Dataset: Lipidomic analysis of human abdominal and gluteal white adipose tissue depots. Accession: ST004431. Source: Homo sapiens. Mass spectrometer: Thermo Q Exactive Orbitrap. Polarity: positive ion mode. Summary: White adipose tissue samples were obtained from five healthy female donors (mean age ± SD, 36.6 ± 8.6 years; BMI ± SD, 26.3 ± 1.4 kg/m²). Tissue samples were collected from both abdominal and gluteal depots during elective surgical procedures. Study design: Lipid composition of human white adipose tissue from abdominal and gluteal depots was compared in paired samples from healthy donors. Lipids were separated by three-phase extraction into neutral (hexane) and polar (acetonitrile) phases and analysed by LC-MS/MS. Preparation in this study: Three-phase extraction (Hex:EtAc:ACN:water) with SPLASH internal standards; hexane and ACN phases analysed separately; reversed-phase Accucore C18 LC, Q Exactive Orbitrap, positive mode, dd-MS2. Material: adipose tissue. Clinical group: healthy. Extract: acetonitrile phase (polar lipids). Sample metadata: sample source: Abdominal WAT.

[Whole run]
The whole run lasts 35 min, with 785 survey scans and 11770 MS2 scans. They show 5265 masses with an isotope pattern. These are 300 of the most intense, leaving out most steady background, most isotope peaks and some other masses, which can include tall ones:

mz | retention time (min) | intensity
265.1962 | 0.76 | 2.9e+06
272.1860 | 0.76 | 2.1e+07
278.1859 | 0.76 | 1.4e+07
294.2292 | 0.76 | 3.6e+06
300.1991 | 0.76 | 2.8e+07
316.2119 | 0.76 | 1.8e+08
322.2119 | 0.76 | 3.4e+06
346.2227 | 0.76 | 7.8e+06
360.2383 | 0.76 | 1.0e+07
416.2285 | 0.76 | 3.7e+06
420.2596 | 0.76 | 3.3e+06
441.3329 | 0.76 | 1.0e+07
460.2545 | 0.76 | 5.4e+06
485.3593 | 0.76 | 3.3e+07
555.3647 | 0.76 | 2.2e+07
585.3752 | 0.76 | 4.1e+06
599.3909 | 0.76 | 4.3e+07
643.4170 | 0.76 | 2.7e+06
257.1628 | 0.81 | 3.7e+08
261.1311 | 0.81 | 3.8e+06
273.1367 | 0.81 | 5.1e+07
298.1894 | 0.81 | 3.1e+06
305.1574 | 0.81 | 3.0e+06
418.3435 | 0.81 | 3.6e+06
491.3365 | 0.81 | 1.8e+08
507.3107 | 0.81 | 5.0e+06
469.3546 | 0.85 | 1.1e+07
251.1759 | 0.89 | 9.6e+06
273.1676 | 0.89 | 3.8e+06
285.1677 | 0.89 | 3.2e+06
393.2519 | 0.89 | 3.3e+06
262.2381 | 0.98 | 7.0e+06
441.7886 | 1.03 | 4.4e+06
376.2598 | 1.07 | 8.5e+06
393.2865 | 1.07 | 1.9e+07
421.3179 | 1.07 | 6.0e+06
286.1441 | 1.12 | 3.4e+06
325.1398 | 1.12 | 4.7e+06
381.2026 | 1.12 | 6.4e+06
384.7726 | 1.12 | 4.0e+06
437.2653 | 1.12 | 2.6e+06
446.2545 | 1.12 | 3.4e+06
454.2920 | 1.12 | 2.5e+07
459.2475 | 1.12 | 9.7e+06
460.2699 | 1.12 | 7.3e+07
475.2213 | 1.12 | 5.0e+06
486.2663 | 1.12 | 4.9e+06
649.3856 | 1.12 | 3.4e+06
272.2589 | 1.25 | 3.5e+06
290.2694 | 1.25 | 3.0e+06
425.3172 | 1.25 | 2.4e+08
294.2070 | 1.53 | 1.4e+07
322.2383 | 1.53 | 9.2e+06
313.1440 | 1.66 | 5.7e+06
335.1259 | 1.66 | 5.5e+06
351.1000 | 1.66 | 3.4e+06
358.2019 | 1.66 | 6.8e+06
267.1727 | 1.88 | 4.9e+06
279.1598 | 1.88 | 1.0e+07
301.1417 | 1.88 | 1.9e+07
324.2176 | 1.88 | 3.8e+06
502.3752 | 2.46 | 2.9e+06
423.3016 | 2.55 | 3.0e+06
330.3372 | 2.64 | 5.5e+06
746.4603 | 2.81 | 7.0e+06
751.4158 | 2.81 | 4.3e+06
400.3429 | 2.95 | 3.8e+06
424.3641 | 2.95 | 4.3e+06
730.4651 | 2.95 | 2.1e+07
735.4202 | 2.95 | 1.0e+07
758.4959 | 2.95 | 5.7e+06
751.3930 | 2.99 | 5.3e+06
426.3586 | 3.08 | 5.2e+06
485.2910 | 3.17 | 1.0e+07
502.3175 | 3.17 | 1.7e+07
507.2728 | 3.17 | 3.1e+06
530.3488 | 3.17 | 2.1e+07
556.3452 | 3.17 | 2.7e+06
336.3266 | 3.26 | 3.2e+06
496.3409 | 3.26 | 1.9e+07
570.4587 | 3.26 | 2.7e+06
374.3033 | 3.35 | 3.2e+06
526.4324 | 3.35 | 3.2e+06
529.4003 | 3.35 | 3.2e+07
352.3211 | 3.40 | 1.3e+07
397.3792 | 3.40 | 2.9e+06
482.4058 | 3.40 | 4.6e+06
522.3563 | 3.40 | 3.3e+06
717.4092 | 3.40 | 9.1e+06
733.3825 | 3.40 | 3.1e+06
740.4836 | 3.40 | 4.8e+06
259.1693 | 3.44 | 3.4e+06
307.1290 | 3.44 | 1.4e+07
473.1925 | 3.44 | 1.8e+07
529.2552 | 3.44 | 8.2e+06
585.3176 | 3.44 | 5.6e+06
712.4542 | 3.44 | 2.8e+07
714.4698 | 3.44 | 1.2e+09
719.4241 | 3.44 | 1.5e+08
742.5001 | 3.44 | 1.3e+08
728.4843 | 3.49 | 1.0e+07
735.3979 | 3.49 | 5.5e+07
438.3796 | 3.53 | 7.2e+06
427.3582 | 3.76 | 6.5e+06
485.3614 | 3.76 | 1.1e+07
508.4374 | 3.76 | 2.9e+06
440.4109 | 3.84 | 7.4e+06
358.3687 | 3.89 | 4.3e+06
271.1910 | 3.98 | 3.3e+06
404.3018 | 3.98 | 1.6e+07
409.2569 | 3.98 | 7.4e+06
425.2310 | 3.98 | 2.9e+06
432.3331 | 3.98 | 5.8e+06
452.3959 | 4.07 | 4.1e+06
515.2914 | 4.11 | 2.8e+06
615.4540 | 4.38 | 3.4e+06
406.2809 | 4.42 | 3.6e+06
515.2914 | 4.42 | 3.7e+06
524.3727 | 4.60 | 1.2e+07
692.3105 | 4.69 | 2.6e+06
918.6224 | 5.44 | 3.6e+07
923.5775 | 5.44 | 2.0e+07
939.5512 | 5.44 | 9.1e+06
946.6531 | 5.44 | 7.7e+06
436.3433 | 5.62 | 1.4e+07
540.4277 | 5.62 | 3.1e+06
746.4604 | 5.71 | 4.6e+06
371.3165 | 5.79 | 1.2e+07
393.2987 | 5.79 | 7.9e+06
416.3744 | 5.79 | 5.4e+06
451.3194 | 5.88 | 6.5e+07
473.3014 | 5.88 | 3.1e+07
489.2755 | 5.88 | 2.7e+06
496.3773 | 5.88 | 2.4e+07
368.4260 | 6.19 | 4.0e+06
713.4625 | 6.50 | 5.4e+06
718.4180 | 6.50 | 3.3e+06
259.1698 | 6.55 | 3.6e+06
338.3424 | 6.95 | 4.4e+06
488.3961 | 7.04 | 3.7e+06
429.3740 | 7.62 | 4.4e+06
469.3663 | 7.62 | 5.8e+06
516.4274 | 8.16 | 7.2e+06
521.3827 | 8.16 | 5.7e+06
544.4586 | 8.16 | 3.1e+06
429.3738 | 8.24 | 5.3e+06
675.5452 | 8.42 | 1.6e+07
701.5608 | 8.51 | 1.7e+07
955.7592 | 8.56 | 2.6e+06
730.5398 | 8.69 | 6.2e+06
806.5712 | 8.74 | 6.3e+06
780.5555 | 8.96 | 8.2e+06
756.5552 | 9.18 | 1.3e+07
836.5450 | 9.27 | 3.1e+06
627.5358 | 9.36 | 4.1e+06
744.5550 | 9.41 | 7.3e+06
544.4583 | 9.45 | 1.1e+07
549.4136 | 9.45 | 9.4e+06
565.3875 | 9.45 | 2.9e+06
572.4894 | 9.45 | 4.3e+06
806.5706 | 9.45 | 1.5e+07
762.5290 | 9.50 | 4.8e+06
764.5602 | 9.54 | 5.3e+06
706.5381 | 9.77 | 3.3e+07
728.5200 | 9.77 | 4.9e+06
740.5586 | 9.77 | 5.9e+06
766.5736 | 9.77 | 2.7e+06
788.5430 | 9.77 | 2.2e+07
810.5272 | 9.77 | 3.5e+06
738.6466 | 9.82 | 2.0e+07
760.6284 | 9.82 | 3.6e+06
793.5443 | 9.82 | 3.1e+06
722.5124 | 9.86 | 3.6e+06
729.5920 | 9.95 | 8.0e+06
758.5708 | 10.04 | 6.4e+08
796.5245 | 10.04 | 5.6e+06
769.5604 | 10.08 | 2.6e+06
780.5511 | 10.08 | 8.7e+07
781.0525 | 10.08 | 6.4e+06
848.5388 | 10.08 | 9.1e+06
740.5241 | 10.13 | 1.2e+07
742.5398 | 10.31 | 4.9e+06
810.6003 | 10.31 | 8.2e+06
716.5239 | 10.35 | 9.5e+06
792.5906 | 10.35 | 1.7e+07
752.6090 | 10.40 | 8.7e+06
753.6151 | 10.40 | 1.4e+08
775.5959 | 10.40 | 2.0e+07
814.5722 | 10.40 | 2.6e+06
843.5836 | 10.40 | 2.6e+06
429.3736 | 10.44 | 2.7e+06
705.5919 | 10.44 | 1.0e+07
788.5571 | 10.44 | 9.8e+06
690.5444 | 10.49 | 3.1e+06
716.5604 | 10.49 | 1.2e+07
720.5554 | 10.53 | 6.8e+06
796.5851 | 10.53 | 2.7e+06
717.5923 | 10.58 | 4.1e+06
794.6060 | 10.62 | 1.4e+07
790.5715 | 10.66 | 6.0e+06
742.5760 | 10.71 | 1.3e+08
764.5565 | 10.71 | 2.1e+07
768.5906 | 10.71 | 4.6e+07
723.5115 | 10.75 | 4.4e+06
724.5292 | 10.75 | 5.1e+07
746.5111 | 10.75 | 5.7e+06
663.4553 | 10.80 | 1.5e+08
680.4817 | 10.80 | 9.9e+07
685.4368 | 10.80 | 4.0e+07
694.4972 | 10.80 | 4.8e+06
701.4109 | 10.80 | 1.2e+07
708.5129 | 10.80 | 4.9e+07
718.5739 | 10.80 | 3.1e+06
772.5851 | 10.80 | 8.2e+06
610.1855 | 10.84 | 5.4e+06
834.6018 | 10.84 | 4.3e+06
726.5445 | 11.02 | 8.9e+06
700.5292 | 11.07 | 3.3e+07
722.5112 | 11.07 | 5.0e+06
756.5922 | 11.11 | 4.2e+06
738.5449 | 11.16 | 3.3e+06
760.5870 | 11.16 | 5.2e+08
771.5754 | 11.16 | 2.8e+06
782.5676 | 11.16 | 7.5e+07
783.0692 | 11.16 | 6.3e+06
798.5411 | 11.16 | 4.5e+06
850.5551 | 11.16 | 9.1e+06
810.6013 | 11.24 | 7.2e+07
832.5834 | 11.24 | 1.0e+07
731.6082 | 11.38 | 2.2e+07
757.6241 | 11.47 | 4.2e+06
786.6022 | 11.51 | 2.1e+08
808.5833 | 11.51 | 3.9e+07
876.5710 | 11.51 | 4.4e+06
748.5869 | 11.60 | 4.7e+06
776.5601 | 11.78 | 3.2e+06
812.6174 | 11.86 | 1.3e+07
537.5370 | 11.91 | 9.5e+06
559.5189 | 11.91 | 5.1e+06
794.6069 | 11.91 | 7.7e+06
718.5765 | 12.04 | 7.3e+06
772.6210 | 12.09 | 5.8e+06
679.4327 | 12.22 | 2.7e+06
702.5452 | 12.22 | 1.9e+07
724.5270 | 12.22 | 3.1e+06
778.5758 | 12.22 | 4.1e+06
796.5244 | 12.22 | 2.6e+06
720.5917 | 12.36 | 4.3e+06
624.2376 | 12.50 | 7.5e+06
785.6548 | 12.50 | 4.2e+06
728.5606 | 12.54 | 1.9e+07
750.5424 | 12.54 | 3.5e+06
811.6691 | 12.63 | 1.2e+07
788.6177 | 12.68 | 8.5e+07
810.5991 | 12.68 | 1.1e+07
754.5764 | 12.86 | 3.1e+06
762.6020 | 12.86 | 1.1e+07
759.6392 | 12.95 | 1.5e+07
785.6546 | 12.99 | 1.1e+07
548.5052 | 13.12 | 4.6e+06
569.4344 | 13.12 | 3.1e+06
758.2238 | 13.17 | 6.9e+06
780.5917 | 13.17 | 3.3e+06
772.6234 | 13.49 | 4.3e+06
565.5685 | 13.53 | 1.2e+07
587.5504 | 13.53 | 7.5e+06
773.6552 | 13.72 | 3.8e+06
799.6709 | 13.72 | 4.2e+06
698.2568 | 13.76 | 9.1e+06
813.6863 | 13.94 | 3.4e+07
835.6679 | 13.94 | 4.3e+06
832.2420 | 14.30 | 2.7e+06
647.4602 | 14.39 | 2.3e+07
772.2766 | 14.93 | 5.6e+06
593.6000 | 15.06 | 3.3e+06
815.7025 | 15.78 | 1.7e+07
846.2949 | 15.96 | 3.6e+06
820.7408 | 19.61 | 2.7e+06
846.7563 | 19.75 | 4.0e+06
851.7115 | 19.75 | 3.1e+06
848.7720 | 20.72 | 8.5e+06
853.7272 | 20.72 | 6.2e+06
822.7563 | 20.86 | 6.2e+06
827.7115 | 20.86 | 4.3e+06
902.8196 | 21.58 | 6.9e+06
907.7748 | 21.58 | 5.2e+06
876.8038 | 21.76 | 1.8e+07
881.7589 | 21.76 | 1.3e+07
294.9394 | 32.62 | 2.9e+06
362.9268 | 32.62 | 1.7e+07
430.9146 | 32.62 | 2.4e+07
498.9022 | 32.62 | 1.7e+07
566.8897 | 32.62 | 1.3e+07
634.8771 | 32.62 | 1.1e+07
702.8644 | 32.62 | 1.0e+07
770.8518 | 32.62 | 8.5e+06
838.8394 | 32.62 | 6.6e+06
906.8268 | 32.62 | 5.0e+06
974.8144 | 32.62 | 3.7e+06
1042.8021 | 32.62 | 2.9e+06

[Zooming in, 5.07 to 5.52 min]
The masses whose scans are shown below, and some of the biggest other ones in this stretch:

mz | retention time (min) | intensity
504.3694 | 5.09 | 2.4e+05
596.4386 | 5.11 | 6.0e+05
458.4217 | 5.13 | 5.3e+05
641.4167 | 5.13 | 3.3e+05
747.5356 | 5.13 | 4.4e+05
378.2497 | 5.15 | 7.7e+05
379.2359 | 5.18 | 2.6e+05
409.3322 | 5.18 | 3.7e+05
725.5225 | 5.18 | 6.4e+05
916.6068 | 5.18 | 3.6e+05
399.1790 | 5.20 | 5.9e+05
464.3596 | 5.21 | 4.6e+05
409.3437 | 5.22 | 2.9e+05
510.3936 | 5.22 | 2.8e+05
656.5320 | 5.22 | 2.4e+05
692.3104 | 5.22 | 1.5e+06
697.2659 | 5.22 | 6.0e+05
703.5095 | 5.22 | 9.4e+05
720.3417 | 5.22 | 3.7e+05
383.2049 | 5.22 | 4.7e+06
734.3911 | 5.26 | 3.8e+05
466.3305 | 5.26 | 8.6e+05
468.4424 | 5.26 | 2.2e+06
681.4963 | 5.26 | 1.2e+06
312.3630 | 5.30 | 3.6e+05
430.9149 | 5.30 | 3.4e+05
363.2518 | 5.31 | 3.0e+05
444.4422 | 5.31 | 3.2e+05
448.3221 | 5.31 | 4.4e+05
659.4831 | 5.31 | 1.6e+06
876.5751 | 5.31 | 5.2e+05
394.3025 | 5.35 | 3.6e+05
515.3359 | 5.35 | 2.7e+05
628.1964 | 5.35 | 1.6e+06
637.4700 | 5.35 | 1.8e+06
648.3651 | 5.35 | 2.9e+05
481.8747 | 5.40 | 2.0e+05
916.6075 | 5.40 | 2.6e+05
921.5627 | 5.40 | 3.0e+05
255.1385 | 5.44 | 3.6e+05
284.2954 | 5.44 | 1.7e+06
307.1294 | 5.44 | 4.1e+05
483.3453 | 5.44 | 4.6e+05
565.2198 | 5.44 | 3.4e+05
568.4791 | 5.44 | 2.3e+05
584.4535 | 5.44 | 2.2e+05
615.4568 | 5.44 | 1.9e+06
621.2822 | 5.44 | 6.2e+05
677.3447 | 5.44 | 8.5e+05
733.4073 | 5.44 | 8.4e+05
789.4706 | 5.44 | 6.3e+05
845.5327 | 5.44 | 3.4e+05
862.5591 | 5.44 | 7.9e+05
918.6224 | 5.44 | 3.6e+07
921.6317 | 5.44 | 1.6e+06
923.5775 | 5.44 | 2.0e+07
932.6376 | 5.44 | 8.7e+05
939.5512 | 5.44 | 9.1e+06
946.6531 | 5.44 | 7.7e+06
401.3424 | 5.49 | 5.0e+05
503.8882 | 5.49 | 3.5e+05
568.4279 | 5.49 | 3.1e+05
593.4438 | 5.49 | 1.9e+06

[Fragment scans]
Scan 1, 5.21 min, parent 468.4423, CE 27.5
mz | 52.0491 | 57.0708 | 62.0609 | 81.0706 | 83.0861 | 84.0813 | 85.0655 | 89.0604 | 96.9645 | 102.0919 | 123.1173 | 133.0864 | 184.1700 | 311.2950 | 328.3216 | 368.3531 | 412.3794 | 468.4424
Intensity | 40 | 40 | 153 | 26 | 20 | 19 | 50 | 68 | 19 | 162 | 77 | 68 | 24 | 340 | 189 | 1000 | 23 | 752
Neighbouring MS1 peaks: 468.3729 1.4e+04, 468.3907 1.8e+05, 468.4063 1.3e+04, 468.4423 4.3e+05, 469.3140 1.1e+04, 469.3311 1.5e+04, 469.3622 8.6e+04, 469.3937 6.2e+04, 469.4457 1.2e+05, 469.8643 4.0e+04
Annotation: Likely CCCCCCCCCCCCCCCCCC(=O)OCCN1C(C)(C)CC(O)CC1(C)C or a close isomer (C29H57NO3, [M+H]+). Likely class: Fatty Acyls.
Fragment ions:
  468.4424 = C29H58NO3+ precursor
  368.3531 = C23H46NO2+
  328.3216 = C20H42NO2+
  311.2950 = C20H39O2+
  123.1173 = C9H15+
  102.0919 = C5H12NO+
  85.0655 = C5H9O+
  62.0609 = C2H8NO+
  57.0708 = C4H9+

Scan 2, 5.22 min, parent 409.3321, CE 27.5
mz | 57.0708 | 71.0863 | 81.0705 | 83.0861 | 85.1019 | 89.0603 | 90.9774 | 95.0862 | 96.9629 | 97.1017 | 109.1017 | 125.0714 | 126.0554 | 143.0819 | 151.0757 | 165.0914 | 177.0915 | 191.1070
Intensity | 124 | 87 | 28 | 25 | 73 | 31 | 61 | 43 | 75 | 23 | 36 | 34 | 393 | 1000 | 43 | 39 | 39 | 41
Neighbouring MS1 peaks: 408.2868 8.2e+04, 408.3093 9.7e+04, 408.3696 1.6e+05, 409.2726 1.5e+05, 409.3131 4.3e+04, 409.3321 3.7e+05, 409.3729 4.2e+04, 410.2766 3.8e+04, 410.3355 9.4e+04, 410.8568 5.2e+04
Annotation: Best ion formula, uncertain: C25H45O4+. The call may need more than this one scan. Much of the strong signal is not assigned to this ion. The spectrum may be mixed.

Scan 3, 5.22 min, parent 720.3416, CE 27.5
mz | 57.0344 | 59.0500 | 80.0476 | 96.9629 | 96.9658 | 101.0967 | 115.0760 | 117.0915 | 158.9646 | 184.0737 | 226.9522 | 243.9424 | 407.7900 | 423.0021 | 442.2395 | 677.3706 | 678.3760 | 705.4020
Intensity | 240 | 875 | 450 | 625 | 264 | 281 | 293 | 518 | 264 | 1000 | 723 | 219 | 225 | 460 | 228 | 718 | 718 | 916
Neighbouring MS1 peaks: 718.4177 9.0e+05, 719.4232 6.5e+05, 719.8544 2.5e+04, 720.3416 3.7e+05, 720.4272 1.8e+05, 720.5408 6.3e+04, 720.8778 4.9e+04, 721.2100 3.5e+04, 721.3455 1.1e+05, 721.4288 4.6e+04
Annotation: Fragments with one fitting formula: 117.0915 C6H13O2+, 115.0760 C6H11O2+, 101.0967 C6H13O+.

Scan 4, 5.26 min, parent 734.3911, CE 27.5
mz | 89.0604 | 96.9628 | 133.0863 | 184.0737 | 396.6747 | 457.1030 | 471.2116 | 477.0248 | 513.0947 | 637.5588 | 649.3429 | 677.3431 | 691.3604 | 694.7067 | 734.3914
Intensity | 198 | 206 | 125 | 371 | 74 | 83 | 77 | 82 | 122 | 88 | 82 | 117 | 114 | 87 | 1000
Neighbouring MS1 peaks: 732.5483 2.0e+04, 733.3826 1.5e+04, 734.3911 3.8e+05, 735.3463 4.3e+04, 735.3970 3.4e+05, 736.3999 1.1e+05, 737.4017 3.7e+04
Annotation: Fragments with one fitting formula: 133.0863 C6H13O3+, 89.0604 C4H9O2+. Often a marker: 133.0863 (polyethylene glycol unit), 89.0604 (polyethylene glycol unit); isomers are possible.

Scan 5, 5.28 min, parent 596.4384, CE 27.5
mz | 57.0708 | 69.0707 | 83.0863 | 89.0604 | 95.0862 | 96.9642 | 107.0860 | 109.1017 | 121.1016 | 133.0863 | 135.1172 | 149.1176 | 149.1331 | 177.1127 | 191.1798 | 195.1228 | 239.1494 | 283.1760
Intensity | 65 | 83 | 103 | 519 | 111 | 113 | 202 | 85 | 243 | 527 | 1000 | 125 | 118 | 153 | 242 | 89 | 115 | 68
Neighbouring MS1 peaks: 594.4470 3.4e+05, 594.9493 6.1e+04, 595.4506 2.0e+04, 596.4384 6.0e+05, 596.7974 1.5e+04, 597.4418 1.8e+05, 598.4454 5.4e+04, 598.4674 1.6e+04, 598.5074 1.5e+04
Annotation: Best ion formula, uncertain: C30H62NO10+.
Fragment ions:
  283.1760 = C12H27O7+
  239.1494 = C10H23O6+
  195.1228 = C8H19O5+
  191.1798 = C14H23+
  177.1127 = C8H17O4+
  149.1331 = C11H17+
  149.1176 = C7H17O3+
  135.1172 = C10H15+
  133.0863 = C6H13O3+
  121.1016 = C9H13+
  109.1017 = C8H13+
  107.0860 = C8H11+
  95.0862 = C7H11+
  89.0604 = C4H9O2+
  83.0863 = C6H11+
  69.0707 = C5H9+
  57.0708 = C4H9+

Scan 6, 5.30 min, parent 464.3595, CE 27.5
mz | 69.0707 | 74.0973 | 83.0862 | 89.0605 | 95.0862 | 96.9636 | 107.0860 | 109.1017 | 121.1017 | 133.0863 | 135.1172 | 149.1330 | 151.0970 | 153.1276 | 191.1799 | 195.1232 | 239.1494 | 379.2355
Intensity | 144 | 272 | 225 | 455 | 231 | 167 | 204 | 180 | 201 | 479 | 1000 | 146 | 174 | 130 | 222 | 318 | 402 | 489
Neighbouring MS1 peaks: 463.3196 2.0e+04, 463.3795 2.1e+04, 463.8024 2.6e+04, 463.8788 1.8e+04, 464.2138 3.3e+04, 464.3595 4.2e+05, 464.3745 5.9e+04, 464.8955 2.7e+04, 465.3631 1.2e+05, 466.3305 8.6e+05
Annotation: Best ion formula, uncertain: C24H50NO7+. The call may need more than this one scan.
Fragment ions:
  239.1494 = C10H23O6+
  195.1232 = C8H19O5+
  191.1799 = C14H23+
  153.1276 = C10H17O+
  151.0970 = C6H15O4+
  149.1330 = C11H17+
  135.1172 = C10H15+
  121.1017 = C9H13+
  109.1017 = C8H13+
  107.0860 = C8H11+
  95.0862 = C7H11+
  83.0862 = C6H11+
  69.0707 = C5H9+

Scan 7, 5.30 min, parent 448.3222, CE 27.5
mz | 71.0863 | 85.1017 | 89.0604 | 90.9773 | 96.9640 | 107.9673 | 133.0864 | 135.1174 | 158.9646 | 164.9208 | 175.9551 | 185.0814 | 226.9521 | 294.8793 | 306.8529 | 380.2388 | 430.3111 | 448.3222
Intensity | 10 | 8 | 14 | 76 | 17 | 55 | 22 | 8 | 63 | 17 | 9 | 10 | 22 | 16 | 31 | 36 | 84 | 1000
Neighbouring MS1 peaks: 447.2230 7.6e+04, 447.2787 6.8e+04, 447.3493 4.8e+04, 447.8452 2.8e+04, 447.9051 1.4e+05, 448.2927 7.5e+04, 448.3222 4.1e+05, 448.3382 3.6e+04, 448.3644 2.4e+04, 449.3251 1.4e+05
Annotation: Neutral losses: H2O to 430.3111. Fragments with one fitting formula: 135.1174 C10H15+, 133.0864 C6H13O3+, 89.0604 C4H9O2+, 85.1017 C6H13+. Often a marker: 133.0864 (polyethylene glycol unit), 89.0604 (polyethylene glycol unit); isomers are possible.

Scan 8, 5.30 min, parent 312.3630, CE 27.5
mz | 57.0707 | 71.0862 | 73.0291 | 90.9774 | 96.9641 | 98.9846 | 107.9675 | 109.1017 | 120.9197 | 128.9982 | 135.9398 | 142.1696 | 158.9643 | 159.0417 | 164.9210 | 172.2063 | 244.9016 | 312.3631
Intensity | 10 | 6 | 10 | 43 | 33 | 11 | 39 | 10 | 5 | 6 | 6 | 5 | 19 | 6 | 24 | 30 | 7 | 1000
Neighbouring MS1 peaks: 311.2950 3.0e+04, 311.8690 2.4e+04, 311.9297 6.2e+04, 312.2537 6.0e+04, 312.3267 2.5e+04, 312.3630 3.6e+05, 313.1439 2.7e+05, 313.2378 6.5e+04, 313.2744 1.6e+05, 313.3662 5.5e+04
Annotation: Fragments with one fitting formula: 172.2063 C11H26N+, 109.1017 C8H13+, 73.0291 C3H5O2+, 71.0862 C5H11+.

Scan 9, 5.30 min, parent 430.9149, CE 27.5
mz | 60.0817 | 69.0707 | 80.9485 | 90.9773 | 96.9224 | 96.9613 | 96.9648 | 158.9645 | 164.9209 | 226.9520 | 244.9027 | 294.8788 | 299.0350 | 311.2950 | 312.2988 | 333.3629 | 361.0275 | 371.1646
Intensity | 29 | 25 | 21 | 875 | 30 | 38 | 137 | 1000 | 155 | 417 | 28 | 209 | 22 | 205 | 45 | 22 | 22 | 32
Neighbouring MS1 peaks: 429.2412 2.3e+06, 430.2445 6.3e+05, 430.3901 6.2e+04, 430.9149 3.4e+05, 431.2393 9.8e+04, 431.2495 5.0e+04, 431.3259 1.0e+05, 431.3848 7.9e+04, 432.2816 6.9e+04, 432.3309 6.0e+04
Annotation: Likely salt cluster ion. The spectrum may be mixed.

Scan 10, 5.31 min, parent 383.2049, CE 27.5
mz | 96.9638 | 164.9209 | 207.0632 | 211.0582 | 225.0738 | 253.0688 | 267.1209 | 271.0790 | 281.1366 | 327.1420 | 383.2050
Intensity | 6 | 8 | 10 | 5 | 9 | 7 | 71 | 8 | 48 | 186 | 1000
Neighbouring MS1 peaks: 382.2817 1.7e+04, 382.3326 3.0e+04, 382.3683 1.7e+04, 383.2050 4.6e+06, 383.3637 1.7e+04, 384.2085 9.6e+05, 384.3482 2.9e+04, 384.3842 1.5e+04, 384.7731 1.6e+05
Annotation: Likely Tributyl citrate, CCCCOC(=O)CC(O)(CC(=O)OCCCC)C(=O)OCCCC (C18H32O7, [M+Na]+). Likely class: Carboxylic acids and derivatives.
Fragment ions:
  383.2050 = C18H32NaO7+ precursor
  327.1420 = C14H24NaO7+ loss of C4H8
  281.1366 = C13H22NaO5+
  271.0790 = C10H16NaO7+
  267.1209 = C12H20NaO5+
  225.0738 = C9H14NaO5+
  207.0632 = C9H12NaO4+
Structure candidates for C18H32O7 [M+Na]+, most likely first:
  Tributyl citrate, CCCCOC(=O)CC(O)(CC(=O)OCCCC)C(=O)OCCCC (0.89)
  tris(2-methylpropyl) 2-hydroxypropane-1,2,3-tricarboxylate, CC(C)COC(=O)CC(O)(CC(=O)OCC(C)C)C(=O)OCC(C)C (0.06)
  something else (0.05)

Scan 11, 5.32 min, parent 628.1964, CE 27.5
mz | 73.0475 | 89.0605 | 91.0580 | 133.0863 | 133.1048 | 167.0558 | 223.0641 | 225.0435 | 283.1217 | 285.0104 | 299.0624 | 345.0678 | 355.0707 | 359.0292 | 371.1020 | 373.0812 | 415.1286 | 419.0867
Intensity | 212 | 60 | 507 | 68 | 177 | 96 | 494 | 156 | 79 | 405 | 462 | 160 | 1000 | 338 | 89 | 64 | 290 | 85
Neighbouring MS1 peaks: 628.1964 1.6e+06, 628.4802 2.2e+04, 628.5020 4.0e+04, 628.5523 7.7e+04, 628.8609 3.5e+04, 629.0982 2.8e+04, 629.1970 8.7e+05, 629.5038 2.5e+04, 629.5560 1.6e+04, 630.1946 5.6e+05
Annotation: Likely siloxane background ion.

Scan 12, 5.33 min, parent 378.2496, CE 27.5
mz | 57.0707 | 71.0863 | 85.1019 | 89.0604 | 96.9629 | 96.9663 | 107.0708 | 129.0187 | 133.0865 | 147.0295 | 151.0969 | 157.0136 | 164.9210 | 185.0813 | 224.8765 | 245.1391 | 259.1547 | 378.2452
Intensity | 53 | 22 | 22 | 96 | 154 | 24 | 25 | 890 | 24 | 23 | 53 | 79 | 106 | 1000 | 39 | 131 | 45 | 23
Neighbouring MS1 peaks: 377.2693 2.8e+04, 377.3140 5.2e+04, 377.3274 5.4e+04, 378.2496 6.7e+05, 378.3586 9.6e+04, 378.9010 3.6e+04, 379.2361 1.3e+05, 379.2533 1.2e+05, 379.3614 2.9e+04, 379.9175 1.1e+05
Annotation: Likely Tributyl citrate, CCCCOC(=O)CC(O)(CC(=O)OCCCC)C(=O)OCCCC (C18H32O7, [M+NH4]+).
Fragment ions:
  259.1547 = C13H23O5+
  245.1391 = C12H21O5+ (piece *C(O)(CC(=O)OCCCC)C(=O)OCCCC)
  185.0813 = C9H13O4+
  157.0136 = C6H5O5+
  151.0969 = C6H15O4+
  129.0187 = C5H5O4+
  89.0604 = C4H9O2+
  57.0707 = C4H9+ (piece *CCCC)
Structure candidates for C18H32O7 [M+NH4]+, most likely first:
  Tributyl citrate, CCCCOC(=O)CC(O)(CC(=O)OCCCC)C(=O)OCCCC (0.72)
  tris(2-methylpropyl) 2-hydroxypropane-1,2,3-tricarboxylate, CC(C)COC(=O)CC(O)(CC(=O)OCC(C)C)C(=O)OCC(C)C (0.05)
  dibutyl 2-(1-butylperoxyethenyl)-2-hydroxybutanedioate, C=C(OOCCCC)C(O)(CC(=O)OCCCC)C(=O)OCCCC (0.03)
  something else (0.20)

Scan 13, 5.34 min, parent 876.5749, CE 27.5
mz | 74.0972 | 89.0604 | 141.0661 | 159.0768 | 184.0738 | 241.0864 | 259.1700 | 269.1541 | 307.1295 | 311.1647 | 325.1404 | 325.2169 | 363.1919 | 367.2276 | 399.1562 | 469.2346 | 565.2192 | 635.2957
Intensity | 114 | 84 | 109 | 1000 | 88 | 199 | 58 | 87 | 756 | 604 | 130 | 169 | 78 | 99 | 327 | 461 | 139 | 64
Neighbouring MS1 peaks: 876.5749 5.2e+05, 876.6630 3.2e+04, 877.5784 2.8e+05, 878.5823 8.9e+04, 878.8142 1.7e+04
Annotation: Fragments with one fitting formula: 159.0768 C6H11N2O3+, 141.0661 C6H9N2O2+, 89.0604 C4H9O2+.

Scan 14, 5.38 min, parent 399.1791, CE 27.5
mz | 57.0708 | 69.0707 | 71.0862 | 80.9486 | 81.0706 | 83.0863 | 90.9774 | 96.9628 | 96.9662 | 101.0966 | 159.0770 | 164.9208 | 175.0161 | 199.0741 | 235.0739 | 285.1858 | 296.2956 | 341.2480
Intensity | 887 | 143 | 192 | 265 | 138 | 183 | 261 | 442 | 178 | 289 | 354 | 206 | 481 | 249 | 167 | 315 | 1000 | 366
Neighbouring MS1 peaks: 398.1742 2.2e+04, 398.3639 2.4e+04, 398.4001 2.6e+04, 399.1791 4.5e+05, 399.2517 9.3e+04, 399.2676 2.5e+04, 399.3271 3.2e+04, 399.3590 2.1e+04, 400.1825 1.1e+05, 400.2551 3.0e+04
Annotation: The ion is C18H32KO7+. Another ion of the same compound would help confirm this.

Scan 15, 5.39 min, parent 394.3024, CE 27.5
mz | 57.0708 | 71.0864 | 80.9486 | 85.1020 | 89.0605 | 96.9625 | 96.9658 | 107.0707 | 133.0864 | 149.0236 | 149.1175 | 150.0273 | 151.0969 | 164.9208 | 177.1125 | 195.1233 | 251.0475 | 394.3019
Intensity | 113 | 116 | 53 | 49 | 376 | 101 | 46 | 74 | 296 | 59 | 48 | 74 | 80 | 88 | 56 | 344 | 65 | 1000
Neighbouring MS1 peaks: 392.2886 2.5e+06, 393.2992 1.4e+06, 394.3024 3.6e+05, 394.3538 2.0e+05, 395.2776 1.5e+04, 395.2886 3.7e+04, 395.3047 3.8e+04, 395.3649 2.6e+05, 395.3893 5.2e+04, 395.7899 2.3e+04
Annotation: Fragments with one fitting formula: 151.0969 C6H15O4+, 149.1175 C7H17O3+, 133.0864 C6H13O3+, 107.0707 C4H11O3+, 89.0605 C4H9O2+, 85.1020 C6H13+. Often a marker: 133.0864 (polyethylene glycol unit), 89.0605 (polyethylene glycol unit); isomers are possible.

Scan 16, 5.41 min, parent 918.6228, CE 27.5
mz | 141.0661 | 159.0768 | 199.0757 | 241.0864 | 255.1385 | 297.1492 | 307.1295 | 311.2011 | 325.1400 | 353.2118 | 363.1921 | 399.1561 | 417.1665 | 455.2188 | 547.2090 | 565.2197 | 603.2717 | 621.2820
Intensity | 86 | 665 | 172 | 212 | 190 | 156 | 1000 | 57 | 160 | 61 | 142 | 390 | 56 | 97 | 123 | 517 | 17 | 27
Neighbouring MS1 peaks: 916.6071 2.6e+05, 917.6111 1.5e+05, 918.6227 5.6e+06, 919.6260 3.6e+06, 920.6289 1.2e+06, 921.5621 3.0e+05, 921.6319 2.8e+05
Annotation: Fragments with one fitting formula: 159.0768 C6H11N2O3+, 141.0661 C6H9N2O2+.

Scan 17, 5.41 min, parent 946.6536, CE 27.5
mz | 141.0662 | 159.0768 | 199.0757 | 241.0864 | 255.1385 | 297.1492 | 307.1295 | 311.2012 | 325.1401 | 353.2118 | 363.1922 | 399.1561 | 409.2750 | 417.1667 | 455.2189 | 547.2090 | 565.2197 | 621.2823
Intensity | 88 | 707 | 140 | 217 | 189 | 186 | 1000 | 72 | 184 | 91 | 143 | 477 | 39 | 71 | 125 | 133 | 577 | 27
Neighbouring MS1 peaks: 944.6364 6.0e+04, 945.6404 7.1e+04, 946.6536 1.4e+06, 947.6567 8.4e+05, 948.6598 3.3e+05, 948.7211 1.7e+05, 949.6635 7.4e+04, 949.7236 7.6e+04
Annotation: Fragments with one fitting formula: 159.0768 C6H11N2O3+, 141.0662 C6H9N2O2+.

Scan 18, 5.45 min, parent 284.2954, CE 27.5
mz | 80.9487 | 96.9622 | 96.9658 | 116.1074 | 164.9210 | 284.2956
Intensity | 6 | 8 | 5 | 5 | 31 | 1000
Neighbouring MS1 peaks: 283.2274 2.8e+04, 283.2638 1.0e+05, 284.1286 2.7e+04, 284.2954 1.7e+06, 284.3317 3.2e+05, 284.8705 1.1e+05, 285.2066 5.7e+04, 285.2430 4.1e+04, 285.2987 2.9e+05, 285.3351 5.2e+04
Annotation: Best ion formula, uncertain: C18H38NO+.

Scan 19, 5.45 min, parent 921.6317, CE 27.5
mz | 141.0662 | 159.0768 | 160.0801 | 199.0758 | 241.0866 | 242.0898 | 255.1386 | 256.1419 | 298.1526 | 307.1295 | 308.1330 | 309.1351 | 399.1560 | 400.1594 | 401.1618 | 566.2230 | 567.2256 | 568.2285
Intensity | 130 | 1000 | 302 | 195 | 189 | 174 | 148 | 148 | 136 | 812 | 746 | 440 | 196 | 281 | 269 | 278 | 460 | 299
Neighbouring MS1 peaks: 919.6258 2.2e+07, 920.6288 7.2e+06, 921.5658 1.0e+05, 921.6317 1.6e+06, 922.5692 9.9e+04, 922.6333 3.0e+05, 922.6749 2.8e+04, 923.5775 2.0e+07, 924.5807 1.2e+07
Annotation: Fragments with one fitting formula: 159.0768 C6H11N2O3+, 141.0662 C6H9N2O2+.

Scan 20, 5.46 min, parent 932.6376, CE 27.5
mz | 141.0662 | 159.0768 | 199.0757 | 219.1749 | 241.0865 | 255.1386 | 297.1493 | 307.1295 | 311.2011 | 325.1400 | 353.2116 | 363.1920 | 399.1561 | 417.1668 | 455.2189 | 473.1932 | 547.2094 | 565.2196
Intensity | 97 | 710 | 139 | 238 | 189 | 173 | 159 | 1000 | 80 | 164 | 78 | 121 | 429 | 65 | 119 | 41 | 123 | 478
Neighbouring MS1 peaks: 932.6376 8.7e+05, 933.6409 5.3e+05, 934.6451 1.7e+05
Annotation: Fragments with one fitting formula: 159.0768 C6H11N2O3+, 141.0662 C6H9N2O2+.

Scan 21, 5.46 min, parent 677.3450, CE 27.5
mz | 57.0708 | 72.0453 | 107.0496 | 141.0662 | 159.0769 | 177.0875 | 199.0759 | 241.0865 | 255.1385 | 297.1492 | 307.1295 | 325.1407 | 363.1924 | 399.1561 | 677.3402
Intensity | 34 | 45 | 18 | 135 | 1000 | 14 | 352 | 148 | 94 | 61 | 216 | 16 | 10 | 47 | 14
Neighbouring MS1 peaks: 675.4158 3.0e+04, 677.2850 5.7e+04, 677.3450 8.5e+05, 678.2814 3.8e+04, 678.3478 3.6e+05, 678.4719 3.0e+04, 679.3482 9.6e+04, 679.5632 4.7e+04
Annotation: Ranked ion formulas (unconfirmed): C38H49N2O9+, score 0.42. Fragments with one fitting formula: 159.0769 C6H11N2O3+, 141.0662 C6H9N2O2+.

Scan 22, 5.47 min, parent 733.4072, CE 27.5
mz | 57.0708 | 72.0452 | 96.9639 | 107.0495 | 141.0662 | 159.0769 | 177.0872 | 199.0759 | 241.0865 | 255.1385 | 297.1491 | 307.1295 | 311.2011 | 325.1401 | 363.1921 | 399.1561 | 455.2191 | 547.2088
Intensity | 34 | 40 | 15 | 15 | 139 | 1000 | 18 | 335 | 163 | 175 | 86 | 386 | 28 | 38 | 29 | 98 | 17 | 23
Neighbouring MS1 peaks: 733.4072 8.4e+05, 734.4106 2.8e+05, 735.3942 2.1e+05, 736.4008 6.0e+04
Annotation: Ranked ion formulas (unconfirmed): C42H57N2O9+, score 0.26. Fragments with one fitting formula: 159.0769 C6H11N2O3+, 141.0662 C6H9N2O2+.

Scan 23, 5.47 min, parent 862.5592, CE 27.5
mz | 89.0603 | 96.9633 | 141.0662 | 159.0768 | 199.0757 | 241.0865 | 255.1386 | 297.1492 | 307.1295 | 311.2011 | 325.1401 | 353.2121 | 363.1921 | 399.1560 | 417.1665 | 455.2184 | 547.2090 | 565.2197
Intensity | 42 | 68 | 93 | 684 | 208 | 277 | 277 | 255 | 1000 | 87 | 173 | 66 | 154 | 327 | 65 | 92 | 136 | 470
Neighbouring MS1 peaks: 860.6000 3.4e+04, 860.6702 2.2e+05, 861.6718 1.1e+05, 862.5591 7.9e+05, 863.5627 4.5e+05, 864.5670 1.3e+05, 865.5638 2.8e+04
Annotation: Fragments with one fitting formula: 159.0768 C6H11N2O3+, 141.0662 C6H9N2O2+.

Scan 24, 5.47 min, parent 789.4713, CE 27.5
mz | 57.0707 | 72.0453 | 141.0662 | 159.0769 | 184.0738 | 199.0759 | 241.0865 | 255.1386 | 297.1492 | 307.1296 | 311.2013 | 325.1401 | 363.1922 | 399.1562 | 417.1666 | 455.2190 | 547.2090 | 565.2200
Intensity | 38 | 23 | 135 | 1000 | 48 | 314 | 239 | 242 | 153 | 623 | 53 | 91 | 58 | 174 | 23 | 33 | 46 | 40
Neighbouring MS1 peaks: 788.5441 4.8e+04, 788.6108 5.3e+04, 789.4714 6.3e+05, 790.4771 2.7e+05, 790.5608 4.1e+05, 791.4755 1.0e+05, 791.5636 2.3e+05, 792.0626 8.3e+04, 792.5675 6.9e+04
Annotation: Fragments with one fitting formula: 159.0769 C6H11N2O3+, 141.0662 C6H9N2O2+.

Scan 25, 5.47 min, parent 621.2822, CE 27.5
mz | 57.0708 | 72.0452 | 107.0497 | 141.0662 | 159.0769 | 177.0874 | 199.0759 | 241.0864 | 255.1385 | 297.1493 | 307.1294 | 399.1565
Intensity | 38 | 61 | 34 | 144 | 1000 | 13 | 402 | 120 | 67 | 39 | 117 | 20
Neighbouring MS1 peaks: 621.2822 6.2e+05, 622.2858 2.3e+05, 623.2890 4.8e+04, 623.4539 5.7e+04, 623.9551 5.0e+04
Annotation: Ranked ion formulas (unconfirmed): C34H41N2O9+, score 0.43. Fragments with one fitting formula: 159.0769 C6H11N2O3+, 141.0662 C6H9N2O2+.

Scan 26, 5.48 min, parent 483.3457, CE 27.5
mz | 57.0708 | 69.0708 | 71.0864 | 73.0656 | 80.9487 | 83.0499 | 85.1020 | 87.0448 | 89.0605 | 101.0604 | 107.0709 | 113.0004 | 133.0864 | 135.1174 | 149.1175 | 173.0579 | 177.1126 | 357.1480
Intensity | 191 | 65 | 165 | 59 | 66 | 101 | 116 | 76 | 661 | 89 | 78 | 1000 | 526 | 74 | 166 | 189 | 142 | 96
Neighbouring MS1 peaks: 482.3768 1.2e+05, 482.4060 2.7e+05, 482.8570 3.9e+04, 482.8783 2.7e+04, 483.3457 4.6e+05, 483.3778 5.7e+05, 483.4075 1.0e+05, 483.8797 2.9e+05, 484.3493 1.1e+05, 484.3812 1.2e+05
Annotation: Best ion formula, uncertain: C29H48NaO4+. The call may need more than this one scan. The spectrum may be mixed.
Fragment ions:
  173.0579 = C9H10NaO2+
  149.1175 = C7H17O3+
  135.1174 = C10H15+
  107.0709 = C4H11O3+
  101.0604 = C5H9O2+
  87.0448 = C4H7O2+
  85.1020 = C6H13+
  83.0499 = C5H7O+
  73.0656 = C4H9O+
  71.0864 = C5H11+
  69.0708 = C5H9+
  57.0708 = C4H9+

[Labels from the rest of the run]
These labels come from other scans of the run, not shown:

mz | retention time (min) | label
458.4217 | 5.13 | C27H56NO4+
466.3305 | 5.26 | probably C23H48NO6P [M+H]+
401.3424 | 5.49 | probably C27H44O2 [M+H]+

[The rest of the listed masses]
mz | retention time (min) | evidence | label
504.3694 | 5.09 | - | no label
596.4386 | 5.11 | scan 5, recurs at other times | tentatively C30H62NO10+ (perhaps background, or a peak's tail)
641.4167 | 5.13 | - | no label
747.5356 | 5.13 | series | probably an ethoxylated polymer, one of a series with steps of C2H4O
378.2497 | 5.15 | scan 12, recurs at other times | likely Tributyl citrate, C18H32O7 [M+NH4]+, usually a lab contaminant (perhaps background, or a peak's tail)
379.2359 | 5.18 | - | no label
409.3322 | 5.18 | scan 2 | tentatively C25H45O4+ (the spectrum may be mixed)
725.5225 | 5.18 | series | probably an ethoxylated polymer, one of a series with steps of C2H4O
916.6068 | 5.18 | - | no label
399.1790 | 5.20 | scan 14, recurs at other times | probably C18H32KO7+ (perhaps background, or a peak's tail)
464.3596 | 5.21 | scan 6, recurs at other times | tentatively C24H50NO7+ (perhaps background, or a peak's tail)
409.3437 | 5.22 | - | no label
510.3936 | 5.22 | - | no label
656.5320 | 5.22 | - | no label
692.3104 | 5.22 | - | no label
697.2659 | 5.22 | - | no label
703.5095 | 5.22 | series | probably an ethoxylated polymer, one of a series with steps of C2H4O
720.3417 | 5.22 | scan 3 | no label
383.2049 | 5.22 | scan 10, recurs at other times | likely Tributyl citrate, C18H32O7 [M+Na]+, usually a lab contaminant (perhaps background, or a peak's tail)
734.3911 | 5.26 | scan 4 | no label
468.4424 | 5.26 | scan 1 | likely CCCCCCCCCCCCCCCCCC(=O)OCCN1C(C)(C)CC(O)CC1(C)C or an isomer, C29H57NO3 [M+H]+, usually a lab contaminant
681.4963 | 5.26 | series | probably an ethoxylated polymer, one of a series with steps of C2H4O
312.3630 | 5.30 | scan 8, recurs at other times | no label (perhaps background, or a peak's tail)
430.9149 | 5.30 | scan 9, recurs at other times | probably a salt cluster ion (perhaps background, or a peak's tail)
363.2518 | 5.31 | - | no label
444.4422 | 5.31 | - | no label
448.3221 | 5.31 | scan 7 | no label
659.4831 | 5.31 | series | probably an ethoxylated polymer, one of a series with steps of C2H4O
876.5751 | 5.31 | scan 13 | no label
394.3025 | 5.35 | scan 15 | no label
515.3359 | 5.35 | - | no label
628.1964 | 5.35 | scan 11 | probably a siloxane background ion
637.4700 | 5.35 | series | probably an ethoxylated polymer, one of a series with steps of C2H4O
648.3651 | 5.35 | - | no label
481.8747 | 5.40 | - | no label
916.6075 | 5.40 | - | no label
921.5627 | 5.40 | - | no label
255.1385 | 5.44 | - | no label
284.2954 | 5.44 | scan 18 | tentatively C18H38NO+
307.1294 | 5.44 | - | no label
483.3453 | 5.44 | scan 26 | tentatively C29H48NaO4+ (the spectrum may be mixed)
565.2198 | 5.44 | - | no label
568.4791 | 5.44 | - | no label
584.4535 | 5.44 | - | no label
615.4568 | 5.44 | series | probably an ethoxylated polymer, one of a series with steps of C2H4O
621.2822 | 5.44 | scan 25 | no label
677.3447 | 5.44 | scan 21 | no label
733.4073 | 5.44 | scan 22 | no label
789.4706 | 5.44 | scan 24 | no label
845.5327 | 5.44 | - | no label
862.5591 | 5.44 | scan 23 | no label
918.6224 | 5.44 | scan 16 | no label
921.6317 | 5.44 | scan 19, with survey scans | probably an isotope peak of 918.6224
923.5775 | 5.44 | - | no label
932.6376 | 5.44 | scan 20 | no label
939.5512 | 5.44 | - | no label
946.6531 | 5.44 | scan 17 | no label
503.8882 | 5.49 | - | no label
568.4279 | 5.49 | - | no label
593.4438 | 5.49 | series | probably an ethoxylated polymer, one of a series with steps of C2H4O